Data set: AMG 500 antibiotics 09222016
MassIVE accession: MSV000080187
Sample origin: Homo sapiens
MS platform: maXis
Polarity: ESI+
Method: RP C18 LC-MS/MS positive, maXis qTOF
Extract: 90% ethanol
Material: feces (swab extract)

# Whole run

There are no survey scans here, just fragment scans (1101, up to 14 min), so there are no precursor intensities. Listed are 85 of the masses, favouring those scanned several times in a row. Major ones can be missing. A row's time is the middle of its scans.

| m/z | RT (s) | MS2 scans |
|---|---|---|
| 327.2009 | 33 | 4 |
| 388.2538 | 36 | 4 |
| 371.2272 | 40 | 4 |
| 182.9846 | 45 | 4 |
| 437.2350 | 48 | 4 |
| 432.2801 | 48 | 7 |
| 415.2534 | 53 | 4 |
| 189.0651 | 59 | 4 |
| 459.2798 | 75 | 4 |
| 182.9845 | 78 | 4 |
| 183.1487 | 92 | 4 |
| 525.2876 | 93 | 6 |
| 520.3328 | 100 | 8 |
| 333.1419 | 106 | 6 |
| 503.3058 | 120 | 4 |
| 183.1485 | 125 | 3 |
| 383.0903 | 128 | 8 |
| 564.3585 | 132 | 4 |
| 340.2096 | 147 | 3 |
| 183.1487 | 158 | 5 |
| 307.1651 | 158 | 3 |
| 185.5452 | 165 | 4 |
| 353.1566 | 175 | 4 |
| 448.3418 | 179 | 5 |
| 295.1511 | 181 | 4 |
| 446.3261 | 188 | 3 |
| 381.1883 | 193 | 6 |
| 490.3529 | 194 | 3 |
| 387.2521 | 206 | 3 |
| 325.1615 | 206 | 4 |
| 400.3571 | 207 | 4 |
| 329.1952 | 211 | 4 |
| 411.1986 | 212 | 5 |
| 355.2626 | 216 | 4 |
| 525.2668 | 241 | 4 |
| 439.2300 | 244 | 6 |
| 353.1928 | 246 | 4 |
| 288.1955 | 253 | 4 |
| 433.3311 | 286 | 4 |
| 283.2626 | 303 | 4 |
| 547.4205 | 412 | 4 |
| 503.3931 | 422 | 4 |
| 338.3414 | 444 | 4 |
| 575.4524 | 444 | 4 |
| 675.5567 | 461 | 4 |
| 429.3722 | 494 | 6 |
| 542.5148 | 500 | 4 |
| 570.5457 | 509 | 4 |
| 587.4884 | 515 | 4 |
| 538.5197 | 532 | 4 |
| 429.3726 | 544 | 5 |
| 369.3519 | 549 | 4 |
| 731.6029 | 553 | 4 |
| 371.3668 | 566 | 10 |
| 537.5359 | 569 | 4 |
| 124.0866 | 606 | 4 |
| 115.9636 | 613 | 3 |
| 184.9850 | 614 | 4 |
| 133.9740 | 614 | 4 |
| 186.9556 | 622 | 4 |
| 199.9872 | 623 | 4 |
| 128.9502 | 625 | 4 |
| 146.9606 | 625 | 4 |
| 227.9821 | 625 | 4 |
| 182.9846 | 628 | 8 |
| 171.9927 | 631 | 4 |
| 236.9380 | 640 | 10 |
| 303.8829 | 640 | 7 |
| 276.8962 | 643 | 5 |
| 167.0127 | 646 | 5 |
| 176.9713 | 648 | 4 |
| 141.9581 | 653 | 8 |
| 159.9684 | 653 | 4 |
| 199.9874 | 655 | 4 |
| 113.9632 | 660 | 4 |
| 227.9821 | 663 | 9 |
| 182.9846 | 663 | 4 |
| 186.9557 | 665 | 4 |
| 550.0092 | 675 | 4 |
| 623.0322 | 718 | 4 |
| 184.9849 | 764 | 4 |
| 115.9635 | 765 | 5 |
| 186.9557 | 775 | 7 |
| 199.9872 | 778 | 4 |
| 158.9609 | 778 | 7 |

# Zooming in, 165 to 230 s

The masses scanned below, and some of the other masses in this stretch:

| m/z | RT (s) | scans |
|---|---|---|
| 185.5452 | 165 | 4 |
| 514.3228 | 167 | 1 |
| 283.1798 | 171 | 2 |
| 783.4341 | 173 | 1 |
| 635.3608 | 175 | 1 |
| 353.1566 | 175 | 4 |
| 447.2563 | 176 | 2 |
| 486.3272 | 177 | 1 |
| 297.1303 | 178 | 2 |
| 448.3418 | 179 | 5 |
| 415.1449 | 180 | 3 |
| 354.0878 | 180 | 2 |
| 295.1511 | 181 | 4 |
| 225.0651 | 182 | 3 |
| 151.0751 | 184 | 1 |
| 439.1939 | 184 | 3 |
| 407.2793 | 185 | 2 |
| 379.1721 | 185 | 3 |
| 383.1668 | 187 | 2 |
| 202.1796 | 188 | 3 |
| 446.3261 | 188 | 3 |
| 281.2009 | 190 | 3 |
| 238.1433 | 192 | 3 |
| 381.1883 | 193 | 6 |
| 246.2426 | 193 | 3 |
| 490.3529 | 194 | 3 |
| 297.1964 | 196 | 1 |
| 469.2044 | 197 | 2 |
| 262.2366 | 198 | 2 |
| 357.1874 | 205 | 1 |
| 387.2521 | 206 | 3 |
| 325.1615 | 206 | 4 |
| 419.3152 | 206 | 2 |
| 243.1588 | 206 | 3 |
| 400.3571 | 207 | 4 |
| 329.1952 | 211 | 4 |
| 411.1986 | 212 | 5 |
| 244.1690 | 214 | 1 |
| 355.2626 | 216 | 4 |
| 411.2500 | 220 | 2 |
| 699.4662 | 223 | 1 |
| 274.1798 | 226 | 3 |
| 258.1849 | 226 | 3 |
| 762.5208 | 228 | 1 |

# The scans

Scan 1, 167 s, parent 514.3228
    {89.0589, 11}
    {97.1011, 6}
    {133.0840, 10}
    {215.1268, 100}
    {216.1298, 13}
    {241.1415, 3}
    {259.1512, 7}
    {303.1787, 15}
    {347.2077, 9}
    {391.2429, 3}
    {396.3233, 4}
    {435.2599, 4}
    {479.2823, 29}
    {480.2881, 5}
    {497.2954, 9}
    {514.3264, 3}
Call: Likely formula C23H44O11 ([M+NH4]+, ion C23H48NO11+).
Fragment ions: 89.0589 = C4H9O2+; 97.1011 = C7H13+; 215.1268 = C11H19O4+; 259.1512 = C13H23O5+; 435.2599 = C21H39O9+; 479.2823 = C23H43O10+ (loss of H2O + NH3); 497.2954 = C23H45O11+ (loss of NH3)

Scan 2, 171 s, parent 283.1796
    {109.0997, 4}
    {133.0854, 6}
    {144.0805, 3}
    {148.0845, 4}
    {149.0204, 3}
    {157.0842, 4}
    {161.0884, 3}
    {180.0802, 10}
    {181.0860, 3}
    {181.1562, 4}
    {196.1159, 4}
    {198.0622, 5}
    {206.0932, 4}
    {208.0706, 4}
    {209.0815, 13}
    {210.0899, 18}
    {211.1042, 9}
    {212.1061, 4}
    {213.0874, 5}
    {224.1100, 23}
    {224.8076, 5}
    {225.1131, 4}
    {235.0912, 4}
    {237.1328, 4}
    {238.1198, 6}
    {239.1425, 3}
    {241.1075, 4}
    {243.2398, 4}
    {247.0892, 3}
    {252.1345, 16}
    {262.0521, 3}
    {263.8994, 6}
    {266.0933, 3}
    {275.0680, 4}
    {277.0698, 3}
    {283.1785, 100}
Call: Ion formula probably C18H23N2O+.

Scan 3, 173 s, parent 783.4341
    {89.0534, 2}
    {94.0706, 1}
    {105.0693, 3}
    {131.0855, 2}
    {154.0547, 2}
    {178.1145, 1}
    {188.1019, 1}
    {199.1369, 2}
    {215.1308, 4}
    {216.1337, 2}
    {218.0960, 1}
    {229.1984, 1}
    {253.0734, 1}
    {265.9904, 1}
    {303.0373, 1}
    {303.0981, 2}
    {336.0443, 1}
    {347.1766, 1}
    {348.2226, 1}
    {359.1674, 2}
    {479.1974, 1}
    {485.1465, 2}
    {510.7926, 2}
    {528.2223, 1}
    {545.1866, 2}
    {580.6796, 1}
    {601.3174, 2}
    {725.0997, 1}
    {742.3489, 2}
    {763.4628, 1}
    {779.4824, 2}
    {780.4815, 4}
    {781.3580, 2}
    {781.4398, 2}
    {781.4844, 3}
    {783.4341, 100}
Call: Composition C35H68NaO17+; not identified further. Another ion of the same compound would help confirm this.

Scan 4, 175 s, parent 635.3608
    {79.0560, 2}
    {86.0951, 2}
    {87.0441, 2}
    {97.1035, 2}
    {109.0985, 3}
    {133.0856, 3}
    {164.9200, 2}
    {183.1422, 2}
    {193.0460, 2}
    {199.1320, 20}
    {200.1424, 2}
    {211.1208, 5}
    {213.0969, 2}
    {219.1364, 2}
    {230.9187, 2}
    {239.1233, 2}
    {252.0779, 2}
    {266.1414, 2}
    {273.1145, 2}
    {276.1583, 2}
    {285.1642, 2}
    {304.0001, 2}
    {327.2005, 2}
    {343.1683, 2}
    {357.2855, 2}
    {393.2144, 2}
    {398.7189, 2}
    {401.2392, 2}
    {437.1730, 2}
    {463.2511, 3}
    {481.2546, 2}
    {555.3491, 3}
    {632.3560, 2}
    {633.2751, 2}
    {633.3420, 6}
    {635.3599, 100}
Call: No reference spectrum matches. Formula: undetermined. Small ions: 87.0441 C4H7O2+, 86.0951 C5H12N+.

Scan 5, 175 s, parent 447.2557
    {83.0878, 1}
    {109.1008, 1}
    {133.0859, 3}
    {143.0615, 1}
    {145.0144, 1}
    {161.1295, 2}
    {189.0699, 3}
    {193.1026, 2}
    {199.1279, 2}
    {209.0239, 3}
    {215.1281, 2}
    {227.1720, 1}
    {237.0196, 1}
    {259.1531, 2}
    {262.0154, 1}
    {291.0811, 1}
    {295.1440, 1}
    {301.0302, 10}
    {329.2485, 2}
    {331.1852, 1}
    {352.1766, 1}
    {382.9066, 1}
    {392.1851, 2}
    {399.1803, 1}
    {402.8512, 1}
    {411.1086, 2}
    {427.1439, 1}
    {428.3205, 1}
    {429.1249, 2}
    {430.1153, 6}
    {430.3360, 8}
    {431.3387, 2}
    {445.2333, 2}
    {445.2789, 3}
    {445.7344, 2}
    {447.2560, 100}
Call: Ion formula probably C20H40NaO9+. Another ion of the same compound would help confirm this.

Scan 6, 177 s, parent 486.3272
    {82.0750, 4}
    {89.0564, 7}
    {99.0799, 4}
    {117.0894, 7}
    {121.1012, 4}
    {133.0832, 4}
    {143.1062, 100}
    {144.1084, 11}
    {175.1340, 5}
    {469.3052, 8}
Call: Ion formula probably C22H48NO10+. This scan alone may not settle the call.
Fragment ions: 143.1062 = C8H15O2+
Ranked candidates for C22H44O10 [M+NH4]+: CCCCCC(=O)OCCOCCOCCOCCOCCOCCOCCOCCO, p=28%; none of these, p=72%

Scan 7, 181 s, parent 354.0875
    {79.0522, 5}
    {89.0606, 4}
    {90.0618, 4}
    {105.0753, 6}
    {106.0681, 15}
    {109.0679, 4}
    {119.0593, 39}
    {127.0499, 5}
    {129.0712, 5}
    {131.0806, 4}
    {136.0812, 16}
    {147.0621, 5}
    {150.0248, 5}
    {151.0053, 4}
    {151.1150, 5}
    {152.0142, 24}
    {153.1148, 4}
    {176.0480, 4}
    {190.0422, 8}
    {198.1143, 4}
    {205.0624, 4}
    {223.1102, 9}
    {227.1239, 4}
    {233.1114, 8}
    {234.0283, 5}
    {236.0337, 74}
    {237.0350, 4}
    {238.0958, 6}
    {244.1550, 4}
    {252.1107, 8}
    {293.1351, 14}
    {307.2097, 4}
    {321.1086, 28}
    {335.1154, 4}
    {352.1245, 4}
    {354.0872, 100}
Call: [M+H]+ of C16H14F3N3OS, probably Cc1c(OCC(F)(F)F)ccnc1CSc1nc2ccccc2[nH]1.
Fragment ions: 106.0681 = C4H12NS+; 119.0593 = C7H7N2+ (*c1nc2ccccc2[nH]1); 129.0712 = C7H10FO+; 147.0621 = C7H9F2O+; 190.0422 = C9H8N3S+ (loss of C7H7F3O); 233.1114 = C15H15F2+ (loss of CFN3OS); 238.0958 = C14H12N3O+ (loss of C2H3F3S); 321.1086 = C16H14F3N3O+•; 354.0872 = precursor
Ranked candidates for C16H14F3N3OS [M+H]+: Cc1c(OCC(F)(F)F)ccnc1CSc1nc2ccccc2[nH]1, p=77%; none of these, p=23%

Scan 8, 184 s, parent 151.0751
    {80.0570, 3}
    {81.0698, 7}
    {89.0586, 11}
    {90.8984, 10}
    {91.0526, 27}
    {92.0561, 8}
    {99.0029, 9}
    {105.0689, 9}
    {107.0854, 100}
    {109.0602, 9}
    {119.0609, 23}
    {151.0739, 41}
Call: Likely formula C9H10O2 ([M+H]+, ion C9H11O2+). This scan alone may not settle the call.
Fragment ions: 81.0698 = C6H9+ (loss of C3H2O2); 105.0689 = C8H9+ (loss of CH2O2); 107.0854 = C8H11+ (loss of CO2); 151.0739 = precursor
Ranked candidates for C9H10O2 [M+H]+: 3,4-Dimethylbenzoic acid, Cc1ccc(C(=O)O)cc1C, p=21%; Hydrocinnamic acid, O=C(O)CCc1ccccc1, p=8%; 3,5-dimethylbenzoic acid, Cc1cc(C)cc(C(=O)O)c1, p=7%; 2,3-dimethylbenzoic acid, Cc1cccc(C(=O)O)c1C, p=6%; 2,4-dimethylbenzoic acid, Cc1ccc(C(=O)O)c(C)c1, p=5%; none of these, p=53%

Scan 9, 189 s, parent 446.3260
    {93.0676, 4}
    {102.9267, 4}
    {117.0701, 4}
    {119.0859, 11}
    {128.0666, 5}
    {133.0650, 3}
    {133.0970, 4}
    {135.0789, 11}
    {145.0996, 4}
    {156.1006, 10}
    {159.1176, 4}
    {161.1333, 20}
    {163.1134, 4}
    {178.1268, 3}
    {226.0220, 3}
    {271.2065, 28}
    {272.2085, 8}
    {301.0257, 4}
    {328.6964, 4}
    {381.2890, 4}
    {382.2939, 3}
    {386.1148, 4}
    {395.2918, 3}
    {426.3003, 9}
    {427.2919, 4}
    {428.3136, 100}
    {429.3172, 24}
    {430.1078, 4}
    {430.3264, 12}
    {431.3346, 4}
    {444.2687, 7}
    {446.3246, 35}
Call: Composition C27H44NO4+; not identified further. This scan alone may not settle the call.
Fragment ions: 119.0859 = C9H11+; 135.0789 = C9H11O+; 156.1006 = C8H14NO2+; 428.3136 = C27H42NO3+ (loss of H2O); 446.3246 = precursor

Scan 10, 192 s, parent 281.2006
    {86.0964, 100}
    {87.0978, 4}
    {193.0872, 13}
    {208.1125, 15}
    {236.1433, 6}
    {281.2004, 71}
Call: Tentatively imipramine, CN(C)CCCN1c2ccccc2CCc2ccccc21 (C19H24N2, [M+H]+).
Fragment ions: 86.0964 = C5H12N+ (loss of C14H13N); 193.0872 = C14H11N+•; 208.1125 = C15H14N+ (loss of C4H11N); 236.1433 = C17H18N+ (loss of C2H7N); 281.2004 = precursor
Ranked candidates for C19H24N2 [M+H]+: imipramine, CN(C)CCCN1c2ccccc2CCc2ccccc21, p=61%; CN(C)CCCN1C=CC2=C(CCC=C2)c2ccccc21, p=7%; none of these, p=32%

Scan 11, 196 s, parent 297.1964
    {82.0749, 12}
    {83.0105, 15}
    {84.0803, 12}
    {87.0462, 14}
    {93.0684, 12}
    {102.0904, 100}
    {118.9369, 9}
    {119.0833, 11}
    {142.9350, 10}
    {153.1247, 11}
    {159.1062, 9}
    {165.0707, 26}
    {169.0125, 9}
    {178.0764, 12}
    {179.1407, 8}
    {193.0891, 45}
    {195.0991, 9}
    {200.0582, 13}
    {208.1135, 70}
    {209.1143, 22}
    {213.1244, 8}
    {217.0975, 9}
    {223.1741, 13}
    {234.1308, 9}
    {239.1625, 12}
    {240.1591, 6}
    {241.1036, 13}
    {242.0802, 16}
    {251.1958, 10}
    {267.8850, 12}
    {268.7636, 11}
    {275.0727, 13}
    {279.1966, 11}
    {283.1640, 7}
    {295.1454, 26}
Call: Likely formula C19H24N2O ([M+H]+, ion C19H25N2O+).

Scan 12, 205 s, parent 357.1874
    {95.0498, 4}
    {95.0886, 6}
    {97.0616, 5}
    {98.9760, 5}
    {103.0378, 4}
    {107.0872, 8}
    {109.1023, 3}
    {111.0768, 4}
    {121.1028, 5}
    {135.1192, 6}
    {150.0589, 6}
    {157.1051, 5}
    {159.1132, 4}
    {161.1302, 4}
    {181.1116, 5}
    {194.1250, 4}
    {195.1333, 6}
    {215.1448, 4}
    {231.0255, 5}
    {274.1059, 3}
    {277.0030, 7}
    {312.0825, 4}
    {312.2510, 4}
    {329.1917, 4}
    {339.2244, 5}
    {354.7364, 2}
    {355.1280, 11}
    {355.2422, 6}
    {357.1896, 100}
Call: Ion formula probably C18H29O7+. This scan alone may not settle the call.

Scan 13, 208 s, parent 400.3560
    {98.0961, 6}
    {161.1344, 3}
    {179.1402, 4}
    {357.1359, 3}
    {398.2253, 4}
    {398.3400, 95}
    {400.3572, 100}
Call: Ion formula probably C27H46NO+. This scan alone may not settle the call.

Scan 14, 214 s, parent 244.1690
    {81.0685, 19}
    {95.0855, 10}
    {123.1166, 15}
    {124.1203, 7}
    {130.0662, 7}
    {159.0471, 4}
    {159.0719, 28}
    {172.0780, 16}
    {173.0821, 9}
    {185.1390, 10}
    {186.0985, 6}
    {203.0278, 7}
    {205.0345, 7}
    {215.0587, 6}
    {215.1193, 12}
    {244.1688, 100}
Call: Ion formula probably C16H22NO+.

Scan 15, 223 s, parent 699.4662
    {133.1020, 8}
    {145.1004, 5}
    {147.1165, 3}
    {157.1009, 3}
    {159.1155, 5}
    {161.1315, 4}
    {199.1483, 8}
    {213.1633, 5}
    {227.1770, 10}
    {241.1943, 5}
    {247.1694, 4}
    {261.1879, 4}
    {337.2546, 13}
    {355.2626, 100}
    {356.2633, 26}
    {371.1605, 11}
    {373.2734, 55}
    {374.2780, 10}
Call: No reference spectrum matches. Formula: undetermined. Small ions: 159.1155 C12H15+, 145.1004 C11H13+.

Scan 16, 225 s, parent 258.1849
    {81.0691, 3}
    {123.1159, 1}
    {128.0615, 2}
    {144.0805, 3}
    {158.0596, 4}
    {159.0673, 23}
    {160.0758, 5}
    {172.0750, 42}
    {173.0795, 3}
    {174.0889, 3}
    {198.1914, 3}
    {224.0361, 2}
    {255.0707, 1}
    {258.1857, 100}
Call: Tentatively 2-n-octyl-4-hydroxyquinoline, CCCCCCCCc1cc(=O)c2ccccc2[nH]1 (C17H23NO, [M+H]+).
Fragment ions: 81.0691 = C6H9+ (loss of C11H15NO); 144.0805 = C10H10N+ (loss of C7H14O); 158.0596 = C10H8NO+ (loss of C7H16); 159.0673 = C10H9NO+•; 160.0758 = C10H10NO+ (loss of C7H14); 172.0750 = C11H10NO+ (loss of C6H14); 258.1857 = precursor
Ranked candidates for C17H23NO [M+H]+: 2-n-octyl-4-hydroxyquinoline, CCCCCCCCc1cc(=O)c2ccccc2[nH]1, p=65%; 2-(6-methylheptyl)-1H-quinolin-4-one, CC(C)CCCCCc1cc(=O)c2ccccc2[nH]1, p=3%; none of these, p=32%

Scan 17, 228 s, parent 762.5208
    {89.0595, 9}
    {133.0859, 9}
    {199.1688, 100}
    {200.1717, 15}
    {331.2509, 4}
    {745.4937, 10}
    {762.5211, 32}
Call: [M+NH4]+ of C36H72O15, probably CCCCCCCCCC(=O)OCCOCCOCCOCCOCCOCCOCCOCCOCCOCCOCCOCCOCCO.
Fragment ions: 89.0595 = C4H9O2+ (*CCOCCO); 133.0859 = C6H13O3+ (*CCOCCOCCO); 199.1688 = C12H23O2+ (*CCOC(=O)CCCCCCCCC); 745.4937 = C36H73O15+ (loss of NH3); 762.5211 = precursor
Ranked candidates for C36H72O15 [M+NH4]+: CCCCCCCCCC(=O)OCCOCCOCCOCCOCCOCCOCCOCCOCCOCCOCCOCCOCCO, p=73%; none of these, p=27%

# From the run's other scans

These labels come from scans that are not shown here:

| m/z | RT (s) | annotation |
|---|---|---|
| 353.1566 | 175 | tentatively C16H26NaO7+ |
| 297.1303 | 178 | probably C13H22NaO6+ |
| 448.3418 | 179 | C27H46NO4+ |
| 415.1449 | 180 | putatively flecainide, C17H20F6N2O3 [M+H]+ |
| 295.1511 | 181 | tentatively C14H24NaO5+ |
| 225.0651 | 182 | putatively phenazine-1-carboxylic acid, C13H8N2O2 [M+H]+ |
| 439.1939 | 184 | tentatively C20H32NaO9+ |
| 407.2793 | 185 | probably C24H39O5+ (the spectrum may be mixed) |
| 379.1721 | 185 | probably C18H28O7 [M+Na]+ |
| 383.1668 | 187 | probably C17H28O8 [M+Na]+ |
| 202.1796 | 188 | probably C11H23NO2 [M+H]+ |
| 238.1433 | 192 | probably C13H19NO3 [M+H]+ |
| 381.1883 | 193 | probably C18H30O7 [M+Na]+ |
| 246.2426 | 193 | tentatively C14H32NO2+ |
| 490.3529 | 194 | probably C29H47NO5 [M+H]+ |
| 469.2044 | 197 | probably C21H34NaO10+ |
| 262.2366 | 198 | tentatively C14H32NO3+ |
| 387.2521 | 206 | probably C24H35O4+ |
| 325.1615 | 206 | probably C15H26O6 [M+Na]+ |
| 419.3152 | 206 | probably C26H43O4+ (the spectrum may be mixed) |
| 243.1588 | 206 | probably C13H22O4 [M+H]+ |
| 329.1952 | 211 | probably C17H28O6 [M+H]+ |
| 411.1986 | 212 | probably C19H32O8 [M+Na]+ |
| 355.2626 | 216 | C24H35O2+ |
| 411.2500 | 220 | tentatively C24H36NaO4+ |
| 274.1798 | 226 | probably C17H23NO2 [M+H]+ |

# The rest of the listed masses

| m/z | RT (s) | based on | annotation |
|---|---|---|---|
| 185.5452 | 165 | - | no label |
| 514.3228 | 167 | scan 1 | probably C23H44O11 [M+NH4]+ |
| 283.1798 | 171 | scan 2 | tentatively C18H23N2O+ |
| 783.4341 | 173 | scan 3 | probably C35H68NaO17+ |
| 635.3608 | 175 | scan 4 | no label |
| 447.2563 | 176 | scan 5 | tentatively C20H40NaO9+ |
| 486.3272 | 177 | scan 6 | tentatively C22H48NO10+ |
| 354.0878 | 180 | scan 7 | likely Cc1c(OCC(F)(F)F)ccnc1CSc1nc2ccccc2[nH]1, C16H14F3N3OS [M+H]+ |
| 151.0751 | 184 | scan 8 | probably C9H10O2 [M+H]+ |
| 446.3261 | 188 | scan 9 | probably C27H44NO4+ |
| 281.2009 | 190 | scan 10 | tentatively imipramine, C19H24N2 [M+H]+ |
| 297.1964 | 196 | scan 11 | probably C19H24N2O [M+H]+ |
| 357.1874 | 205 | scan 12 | tentatively C18H29O7+ |
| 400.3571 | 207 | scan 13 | tentatively C27H46NO+ |
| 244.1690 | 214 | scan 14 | tentatively C16H22NO+ |
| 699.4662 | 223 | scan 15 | no label |
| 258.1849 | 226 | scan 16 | tentatively 2-n-octyl-4-hydroxyquinoline, C17H23NO [M+H]+ |
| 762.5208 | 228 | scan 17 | likely CCCCCCCCCC(=O)OCCOCCOCCOCCOCCOCCOCCOCCOCCOCCOCCOCCOCCO, C36H72O15 [M+NH4]+, usually a lab contaminant |